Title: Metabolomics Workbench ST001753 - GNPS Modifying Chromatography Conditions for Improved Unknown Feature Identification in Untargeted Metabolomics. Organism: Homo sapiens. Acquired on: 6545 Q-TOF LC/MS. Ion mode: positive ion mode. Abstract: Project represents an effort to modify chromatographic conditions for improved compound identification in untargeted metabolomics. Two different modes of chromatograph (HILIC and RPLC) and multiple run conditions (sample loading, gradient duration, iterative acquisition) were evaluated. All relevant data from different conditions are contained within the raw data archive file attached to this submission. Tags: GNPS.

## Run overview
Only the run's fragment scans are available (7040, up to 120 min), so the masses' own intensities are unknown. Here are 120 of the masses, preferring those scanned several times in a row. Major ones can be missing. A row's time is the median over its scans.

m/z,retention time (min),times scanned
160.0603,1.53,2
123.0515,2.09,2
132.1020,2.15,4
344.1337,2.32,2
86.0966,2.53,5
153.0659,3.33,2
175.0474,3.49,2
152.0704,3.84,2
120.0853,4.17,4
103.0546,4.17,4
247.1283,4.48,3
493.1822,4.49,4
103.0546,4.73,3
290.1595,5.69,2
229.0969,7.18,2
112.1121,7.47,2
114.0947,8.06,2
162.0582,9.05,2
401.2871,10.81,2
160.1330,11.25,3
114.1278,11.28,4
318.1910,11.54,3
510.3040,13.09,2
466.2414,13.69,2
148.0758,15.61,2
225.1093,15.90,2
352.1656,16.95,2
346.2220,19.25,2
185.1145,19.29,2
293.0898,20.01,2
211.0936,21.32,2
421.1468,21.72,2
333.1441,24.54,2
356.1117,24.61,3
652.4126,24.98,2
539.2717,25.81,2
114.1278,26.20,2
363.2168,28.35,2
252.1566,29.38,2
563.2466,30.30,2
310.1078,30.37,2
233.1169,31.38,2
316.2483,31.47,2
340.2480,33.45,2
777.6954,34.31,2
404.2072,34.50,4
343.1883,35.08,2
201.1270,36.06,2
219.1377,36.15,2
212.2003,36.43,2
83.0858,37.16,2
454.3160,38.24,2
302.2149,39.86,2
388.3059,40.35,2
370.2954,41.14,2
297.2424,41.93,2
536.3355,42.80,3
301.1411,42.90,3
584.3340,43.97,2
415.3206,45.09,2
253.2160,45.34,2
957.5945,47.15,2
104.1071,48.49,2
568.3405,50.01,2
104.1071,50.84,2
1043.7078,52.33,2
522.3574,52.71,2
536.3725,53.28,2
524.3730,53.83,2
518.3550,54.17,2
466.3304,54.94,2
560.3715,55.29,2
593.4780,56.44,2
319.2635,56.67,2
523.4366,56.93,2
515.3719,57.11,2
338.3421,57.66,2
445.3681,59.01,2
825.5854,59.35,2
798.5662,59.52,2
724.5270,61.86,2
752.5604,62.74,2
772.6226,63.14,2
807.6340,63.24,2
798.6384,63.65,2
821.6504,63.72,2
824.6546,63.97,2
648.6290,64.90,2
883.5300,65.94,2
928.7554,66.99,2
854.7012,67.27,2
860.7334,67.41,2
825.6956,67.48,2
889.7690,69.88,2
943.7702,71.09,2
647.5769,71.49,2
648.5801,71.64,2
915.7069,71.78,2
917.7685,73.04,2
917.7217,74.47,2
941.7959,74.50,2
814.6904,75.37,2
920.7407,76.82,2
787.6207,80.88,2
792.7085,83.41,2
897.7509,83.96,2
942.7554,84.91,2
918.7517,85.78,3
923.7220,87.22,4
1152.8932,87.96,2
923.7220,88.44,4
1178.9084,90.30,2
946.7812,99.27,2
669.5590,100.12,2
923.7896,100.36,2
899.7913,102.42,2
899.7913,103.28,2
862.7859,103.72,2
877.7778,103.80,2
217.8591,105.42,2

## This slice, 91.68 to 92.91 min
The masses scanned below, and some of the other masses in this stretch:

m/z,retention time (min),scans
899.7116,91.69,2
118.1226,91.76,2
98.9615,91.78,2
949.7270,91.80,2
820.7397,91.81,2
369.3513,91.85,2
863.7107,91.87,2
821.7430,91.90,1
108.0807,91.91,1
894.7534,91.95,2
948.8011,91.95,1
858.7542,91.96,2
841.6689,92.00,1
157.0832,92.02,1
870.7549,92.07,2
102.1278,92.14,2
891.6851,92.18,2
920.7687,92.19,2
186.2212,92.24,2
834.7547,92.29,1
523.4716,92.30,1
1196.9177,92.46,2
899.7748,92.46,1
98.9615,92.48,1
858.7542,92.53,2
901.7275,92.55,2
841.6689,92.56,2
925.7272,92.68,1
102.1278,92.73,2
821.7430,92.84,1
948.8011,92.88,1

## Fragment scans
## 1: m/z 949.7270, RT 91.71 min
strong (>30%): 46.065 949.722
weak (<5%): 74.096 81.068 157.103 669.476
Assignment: Small ions: 74.096 C4H12N+, 46.065 C2H8N+. No confident formula. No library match.

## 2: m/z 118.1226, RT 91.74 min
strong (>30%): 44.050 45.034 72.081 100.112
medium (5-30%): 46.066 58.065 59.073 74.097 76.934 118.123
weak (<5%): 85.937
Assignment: C6H15NO, seen as [M+H]+. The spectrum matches N,N-Diethylethanolamine, CCN(CC)CCO (MSI level 2).
Peak formulas, by exact mass: 44.050 C2H6N+ loss of C4H10O; 45.034 C2H5O+ loss of C4H11N; 46.066 C2H8N+ loss of C4H8O; 58.065 C3H8N+ loss of C3H8O; 72.081 C4H10N+ loss of C2H6O; 74.097 C4H12N+ loss of C2H4O; 100.112 C6H14N+ loss of H2O; 118.123 precursor

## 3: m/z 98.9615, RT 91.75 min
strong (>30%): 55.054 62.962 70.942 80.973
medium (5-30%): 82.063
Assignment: Likely inorganic or metal-containing ion.

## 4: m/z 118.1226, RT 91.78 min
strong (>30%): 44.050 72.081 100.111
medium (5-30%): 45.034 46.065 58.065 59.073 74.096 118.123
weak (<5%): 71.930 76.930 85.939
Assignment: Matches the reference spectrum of N,N-Diethylethanolamine. Formula C6H15NO, ion [M+H]+, structure CCN(CC)CCO. A positional isomer or stereoisomer could give the same spectrum.
Peak formulas, by exact mass: 44.050 C2H6N+ loss of C4H10O; 45.034 C2H5O+ loss of C4H11N; 46.065 C2H8N+ loss of C4H8O; 58.065 C3H8N+ loss of C3H8O; 72.081 C4H10N+ loss of C2H6O; 74.096 C4H12N+ loss of C2H4O; 100.111 C6H14N+ loss of H2O; 118.123 precursor

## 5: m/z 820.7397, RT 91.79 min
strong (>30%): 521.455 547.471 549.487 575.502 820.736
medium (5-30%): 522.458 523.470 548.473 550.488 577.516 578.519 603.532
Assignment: Level 3: TG 48:2 | C51H94O6 | [M+NH4]+. Sum composition; the individual chains are not resolved.
Peak formulas, by exact mass: 521.455 C33H61O4+; 523.470 C33H63O4+; 547.471 C35H63O4+; 549.487 C35H65O4+; 575.502 C37H67O4+; 577.516 C37H69O4+; 603.532 C39H71O4+; 820.736 precursor

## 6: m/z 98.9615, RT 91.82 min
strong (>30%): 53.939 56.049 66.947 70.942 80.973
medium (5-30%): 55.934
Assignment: Likely inorganic or metal-containing ion.

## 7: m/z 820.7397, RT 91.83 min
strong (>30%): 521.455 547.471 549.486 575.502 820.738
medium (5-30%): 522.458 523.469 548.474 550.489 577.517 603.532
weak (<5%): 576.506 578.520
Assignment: [M+NH4]+ of TG 48:2, C51H94O6 (rule-based lipid annotation). Sum composition; the individual chains are not resolved.
Peak formulas, by exact mass: 521.455 C33H61O4+; 523.469 C33H63O4+; 547.471 C35H63O4+; 549.486 C35H65O4+; 575.502 C37H67O4+; 577.517 C37H69O4+; 603.532 C39H71O4+; 820.738 precursor

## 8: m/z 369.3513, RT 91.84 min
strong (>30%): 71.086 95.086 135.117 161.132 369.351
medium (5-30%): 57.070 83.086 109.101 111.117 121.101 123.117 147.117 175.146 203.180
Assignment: Ion formula C27H45+; adduct and structure open.
Peak formulas, by exact mass: 57.070 C4H9+; 71.086 C5H11+; 83.086 C6H11+; 95.086 C7H11+; 109.101 C8H13+; 111.117 C8H15+; 121.101 C9H13+; 123.117 C9H15+; 135.117 C10H15+; 147.117 C11H15+; 161.132 C12H17+; 369.351 precursor

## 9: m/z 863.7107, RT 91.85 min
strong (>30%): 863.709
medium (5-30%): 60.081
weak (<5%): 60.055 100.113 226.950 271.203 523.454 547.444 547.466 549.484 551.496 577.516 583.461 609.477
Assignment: Tentative composition C54H96NaO6+.

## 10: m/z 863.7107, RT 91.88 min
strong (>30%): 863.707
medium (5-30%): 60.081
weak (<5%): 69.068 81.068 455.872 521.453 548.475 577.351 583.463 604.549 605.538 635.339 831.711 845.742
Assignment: Ion formula C54H96NaO6+; adduct and structure open. This ion alone may not settle the call.

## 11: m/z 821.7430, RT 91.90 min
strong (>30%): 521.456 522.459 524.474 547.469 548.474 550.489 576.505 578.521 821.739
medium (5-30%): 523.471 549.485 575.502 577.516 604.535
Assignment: Ion formula C51H98NO6+; adduct and structure open. The selected precursor is its M+1 isotope peak.

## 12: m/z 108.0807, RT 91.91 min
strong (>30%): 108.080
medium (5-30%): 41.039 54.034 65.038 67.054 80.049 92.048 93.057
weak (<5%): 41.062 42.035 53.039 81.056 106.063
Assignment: Level 2: 2,6-Dimethylpyridine | C7H9N | [M+H]+ | c1ccc(C)nc1C.
Peak formulas, by exact mass: 41.039 C3H5+ loss of C4H5N; 65.038 C5H5+ loss of C2H5N; 67.054 C5H7+ loss of C2H3N; 80.049 C5H6N+ loss of C2H4; 93.057 C6H7N+•; 108.080 precursor

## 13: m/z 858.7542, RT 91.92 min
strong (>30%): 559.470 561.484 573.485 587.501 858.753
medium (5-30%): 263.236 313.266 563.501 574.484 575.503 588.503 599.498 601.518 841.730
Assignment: [M+NH4]+ of TG 51:4, C54H96O6 (rule-based lipid annotation).
Peak formulas, by exact mass: 263.236 C18H31O+; 559.470 C36H63O4+; 561.484 C36H65O4+; 563.501 C36H67O4+; 573.485 C37H65O4+; 574.484 C36H64NO4+; 575.503 C37H67O4+; 587.501 C38H67O4+; 601.518 C39H69O4+; 841.730 C54H97O6+ loss of NH3; 858.753 precursor

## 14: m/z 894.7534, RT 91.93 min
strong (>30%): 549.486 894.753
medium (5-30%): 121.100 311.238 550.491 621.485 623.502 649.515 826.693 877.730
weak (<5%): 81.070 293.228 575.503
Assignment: Lipid: TG 54:7 (C57H96O6, [M+NH4]+). Sum composition; the individual chains are not resolved.
Peak formulas, by exact mass: 81.070 C6H9+; 121.100 C9H13+; 549.486 C35H65O4+; 575.503 C37H67O4+; 621.485 C41H65O4+; 623.502 C41H67O4+; 649.515 C43H69O4+; 826.693 C52H92NO6+ loss of C5H8; 894.753 precursor

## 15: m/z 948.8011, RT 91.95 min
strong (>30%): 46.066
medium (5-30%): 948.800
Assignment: Tentative composition C61H106NO6+.

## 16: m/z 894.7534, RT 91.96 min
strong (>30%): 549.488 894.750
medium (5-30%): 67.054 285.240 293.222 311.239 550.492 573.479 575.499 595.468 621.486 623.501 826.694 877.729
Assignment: Ion formula C57H100NO6+; adduct and structure open.
Peak formulas, by exact mass: 67.054 C5H7+; 285.240 C17H33O3+; 549.488 C35H65O4+; 595.468 C39H63O4+; 621.486 C41H65O4+; 623.501 C41H67O4+; 826.694 C52H92NO6+ loss of C5H8; 877.729 C57H97O6+ loss of NH3; 894.750 precursor

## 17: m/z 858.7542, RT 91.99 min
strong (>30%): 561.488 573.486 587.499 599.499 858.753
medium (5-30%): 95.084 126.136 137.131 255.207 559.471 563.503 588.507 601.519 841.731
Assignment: Lipid: TG 51:4 (C54H96O6, [M+NH4]+).
Peak formulas, by exact mass: 559.471 C36H63O4+; 561.488 C36H65O4+; 563.503 C36H67O4+; 573.486 C37H65O4+; 599.499 C39H67O4+; 601.519 C39H69O4+; 858.753 precursor

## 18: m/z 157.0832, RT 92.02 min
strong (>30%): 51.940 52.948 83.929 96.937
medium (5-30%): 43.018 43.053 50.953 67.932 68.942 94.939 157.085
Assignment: Likely inorganic or metal-containing ion.

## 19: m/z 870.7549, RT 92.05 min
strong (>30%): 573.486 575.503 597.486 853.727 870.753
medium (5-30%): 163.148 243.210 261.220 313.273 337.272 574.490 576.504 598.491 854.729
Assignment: triacylglycerol; TG 52:5; C55H96O6; [M+NH4]+.
Peak formulas, by exact mass: 163.148 C12H19+; 243.210 C18H27+; 261.220 C18H29O+; 313.273 C19H37O3+; 337.272 C21H37O3+; 573.486 C37H65O4+; 575.503 C37H67O4+; 597.486 C39H65O4+; 853.727 C55H97O6+ loss of NH3; 870.753 precursor

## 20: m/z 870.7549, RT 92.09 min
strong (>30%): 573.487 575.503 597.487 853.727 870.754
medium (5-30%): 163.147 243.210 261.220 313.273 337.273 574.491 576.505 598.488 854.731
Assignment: Lipid: TG 52:5 (C55H96O6, [M+NH4]+).
Peak formulas, by exact mass: 163.147 C12H19+; 243.210 C18H27+; 261.220 C18H29O+; 313.273 C19H37O3+; 337.273 C21H37O3+; 573.487 C37H65O4+; 575.503 C37H67O4+; 597.487 C39H65O4+; 853.727 C55H97O6+ loss of NH3; 870.754 precursor

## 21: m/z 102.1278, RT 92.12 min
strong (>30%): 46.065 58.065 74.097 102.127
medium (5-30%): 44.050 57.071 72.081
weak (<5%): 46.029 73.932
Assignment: [M+H]+ of C6H15N; a weak lead is Triethylamine, CCN(CC)CC or something close to it.
Possible structures for C6H15N [M+H]+ (probability): Triethylamine, CCN(CC)CC: 0.47; not listed: 0.53
Peak formulas, by exact mass: 44.050 C2H6N+ loss of C4H10; 46.065 C2H8N+ loss of C4H8; 57.071 C4H9+ loss of C2H7N; 58.065 C3H8N+ loss of C3H8; 72.081 C4H10N+ loss of C2H6; 74.097 C4H12N+ loss of C2H4; 102.127 precursor

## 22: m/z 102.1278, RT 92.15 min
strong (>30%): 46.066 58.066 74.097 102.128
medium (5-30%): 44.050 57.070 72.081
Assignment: [M+H]+ of C6H15N; a weak lead is Triethylamine, CCN(CC)CC or something close to it.
Possible structures for C6H15N [M+H]+ (probability): Triethylamine, CCN(CC)CC: 0.48; not listed: 0.52
Peak formulas, by exact mass: 44.050 C2H6N+ loss of C4H10; 46.066 C2H8N+ loss of C4H8; 57.070 C4H9+ loss of C2H7N; 58.066 C3H8N+ loss of C3H8; 72.081 C4H10N+ loss of C2H6; 74.097 C4H12N+ loss of C2H4; 102.128 precursor

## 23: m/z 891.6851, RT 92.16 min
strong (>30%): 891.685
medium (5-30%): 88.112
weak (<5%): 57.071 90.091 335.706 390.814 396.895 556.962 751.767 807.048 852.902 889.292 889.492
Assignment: Small ions: 90.091 C4H12NO+, 88.112 C5H14N+. No confident formula. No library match.

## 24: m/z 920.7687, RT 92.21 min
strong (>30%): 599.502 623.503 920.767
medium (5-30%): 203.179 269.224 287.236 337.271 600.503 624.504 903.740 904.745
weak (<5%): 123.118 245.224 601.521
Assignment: Level 3: TG 56:8 | C59H98O6 | [M+NH4]+. Only the total of carbons and double bonds is known.
Peak formulas, by exact mass: 203.179 C15H23+; 287.236 C20H31O+; 337.271 C21H37O3+; 599.502 C39H67O4+; 623.503 C41H67O4+; 903.740 C59H99O6+ loss of NH3; 920.767 precursor

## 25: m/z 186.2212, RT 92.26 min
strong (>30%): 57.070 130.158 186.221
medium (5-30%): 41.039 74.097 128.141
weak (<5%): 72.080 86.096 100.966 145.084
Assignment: Tentative composition C12H28N+. This spectrum alone may not be enough to confirm it.
Peak formulas, by exact mass: 41.039 C3H5+; 57.070 C4H9+; 72.080 C4H10N+; 74.097 C4H12N+; 86.096 C5H12N+; 130.158 C8H20N+ loss of C4H8; 186.221 precursor

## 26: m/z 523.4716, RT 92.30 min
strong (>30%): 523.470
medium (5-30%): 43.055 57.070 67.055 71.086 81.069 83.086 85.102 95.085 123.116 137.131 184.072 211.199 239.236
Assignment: C33H63O4+; most likely C33H64O5 as [M+H-H2O]+. No structure assigned.
Peak formulas, by exact mass: 57.070 C4H9+; 71.086 C5H11+; 81.069 C6H9+; 83.086 C6H11+; 85.102 C6H13+; 95.085 C7H11+; 123.116 C9H15+; 239.236 C16H31O+; 523.470 precursor

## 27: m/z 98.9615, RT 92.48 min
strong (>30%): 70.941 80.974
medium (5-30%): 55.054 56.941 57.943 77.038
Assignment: Likely inorganic or metal-containing ion.

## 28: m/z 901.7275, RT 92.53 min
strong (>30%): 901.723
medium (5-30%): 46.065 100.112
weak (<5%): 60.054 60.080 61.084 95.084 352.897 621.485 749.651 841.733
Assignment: Ion formula C57H98NaO6+; adduct and structure open. This ion alone may not settle the call.

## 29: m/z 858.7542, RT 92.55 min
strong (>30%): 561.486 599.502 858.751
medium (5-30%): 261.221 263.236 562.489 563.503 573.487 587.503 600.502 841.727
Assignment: [M+NH4]+ of TG 51:4, C54H96O6 (rule-based lipid annotation). Only the total of carbons and double bonds is known.
Peak formulas, by exact mass: 261.221 C18H29O+; 263.236 C18H31O+; 561.486 C36H65O4+; 563.503 C36H67O4+; 573.487 C37H65O4+; 587.503 C38H67O4+; 599.502 C39H67O4+; 841.727 C54H97O6+ loss of NH3; 858.751 precursor

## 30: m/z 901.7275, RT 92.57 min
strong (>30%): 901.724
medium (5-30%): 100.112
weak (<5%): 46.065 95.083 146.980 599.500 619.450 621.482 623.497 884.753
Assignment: Ion formula C57H98NaO6+; adduct and structure open. This ion alone may not settle the call.

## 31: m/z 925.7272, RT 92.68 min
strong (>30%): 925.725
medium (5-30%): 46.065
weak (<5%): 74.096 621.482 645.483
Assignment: Ion formula C59H98NaO6+; adduct and structure open. This ion alone may not settle the call.

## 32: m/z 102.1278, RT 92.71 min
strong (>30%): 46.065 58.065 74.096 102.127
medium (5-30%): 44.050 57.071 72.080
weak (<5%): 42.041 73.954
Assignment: [M+H]+ of C6H15N; a weak lead is Triethylamine, CCN(CC)CC or something close to it.
Possible structures for C6H15N [M+H]+ (probability): Triethylamine, CCN(CC)CC: 0.48; not listed: 0.52
Peak formulas, by exact mass: 44.050 C2H6N+ loss of C4H10; 46.065 C2H8N+ loss of C4H8; 58.065 C3H8N+ loss of C3H8; 72.080 C4H10N+ loss of C2H6; 74.096 C4H12N+ loss of C2H4; 102.127 precursor

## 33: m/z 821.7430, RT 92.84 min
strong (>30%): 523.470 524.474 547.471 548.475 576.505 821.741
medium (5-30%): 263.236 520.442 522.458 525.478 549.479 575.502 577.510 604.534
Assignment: Ion formula C51H98NO6+; adduct and structure open. The selected precursor is its M+1 isotope peak.

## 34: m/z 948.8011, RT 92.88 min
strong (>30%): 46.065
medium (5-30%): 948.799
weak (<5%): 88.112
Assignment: Tentative composition C61H106NO6+.

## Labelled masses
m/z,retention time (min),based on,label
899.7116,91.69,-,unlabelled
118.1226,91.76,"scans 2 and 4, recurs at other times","putatively N,N-Diethylethanolamine, C6H15NO [M+H]+, usually a lab contaminant (perhaps background, or a peak's tail)"
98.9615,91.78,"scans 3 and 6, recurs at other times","probably an inorganic or metal-containing ion (perhaps background, or a peak's tail)"
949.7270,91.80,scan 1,unlabelled
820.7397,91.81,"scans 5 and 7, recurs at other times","TG 48:2, C51H94O6 [M+NH4]+ (perhaps background, or a peak's tail)"
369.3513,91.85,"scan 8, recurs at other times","C27H45+ (perhaps background, or a peak's tail)"
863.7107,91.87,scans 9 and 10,tentatively C54H96NaO6+
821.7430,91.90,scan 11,perhaps an isotope peak of C51H98NO6+
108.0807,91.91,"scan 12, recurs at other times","putatively 2,6-Dimethylpyridine, C7H9N [M+H]+, usually a lab contaminant (perhaps background, or a peak's tail)"
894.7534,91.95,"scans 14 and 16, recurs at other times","TG 54:7, C57H96O6 [M+NH4]+ (perhaps background, or a peak's tail)"
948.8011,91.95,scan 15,tentatively C61H106NO6+
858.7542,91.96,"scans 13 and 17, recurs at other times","TG 51:4, C54H96O6 [M+NH4]+ (perhaps background, or a peak's tail)"
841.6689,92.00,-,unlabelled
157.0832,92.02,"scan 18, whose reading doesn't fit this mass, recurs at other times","unlabelled (perhaps background, or a peak's tail)"
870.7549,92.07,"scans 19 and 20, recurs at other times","TG 52:5, C55H96O6 [M+NH4]+ (perhaps background, or a peak's tail)"
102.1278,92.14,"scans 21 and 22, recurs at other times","tentatively Triethylamine or an isomer, C6H15N [M+H]+, usually a lab contaminant (perhaps background, or a peak's tail)"
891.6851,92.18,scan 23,unlabelled
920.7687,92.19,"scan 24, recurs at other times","TG 56:8, C59H98O6 [M+NH4]+ (perhaps background, or a peak's tail)"
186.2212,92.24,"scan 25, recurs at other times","tentatively C12H28N+ (perhaps background, or a peak's tail)"
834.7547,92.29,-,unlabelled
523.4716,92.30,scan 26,probably C33H64O5 [M+H-H2O]+
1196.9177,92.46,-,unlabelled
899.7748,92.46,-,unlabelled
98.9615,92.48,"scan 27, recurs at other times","probably an inorganic or metal-containing ion (perhaps background, or a peak's tail)"
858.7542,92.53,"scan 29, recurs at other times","TG 51:4, C54H96O6 [M+NH4]+ (perhaps background, or a peak's tail)"
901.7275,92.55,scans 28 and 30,probably C57H98NaO6+
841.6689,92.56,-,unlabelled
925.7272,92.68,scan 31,probably C59H98NaO6+
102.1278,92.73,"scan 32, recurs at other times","tentatively Triethylamine or an isomer, C6H15N [M+H]+, usually a lab contaminant (perhaps background, or a peak's tail)"
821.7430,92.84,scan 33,perhaps an isotope peak of C51H98NO6+
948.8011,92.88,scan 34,tentatively C61H106NO6+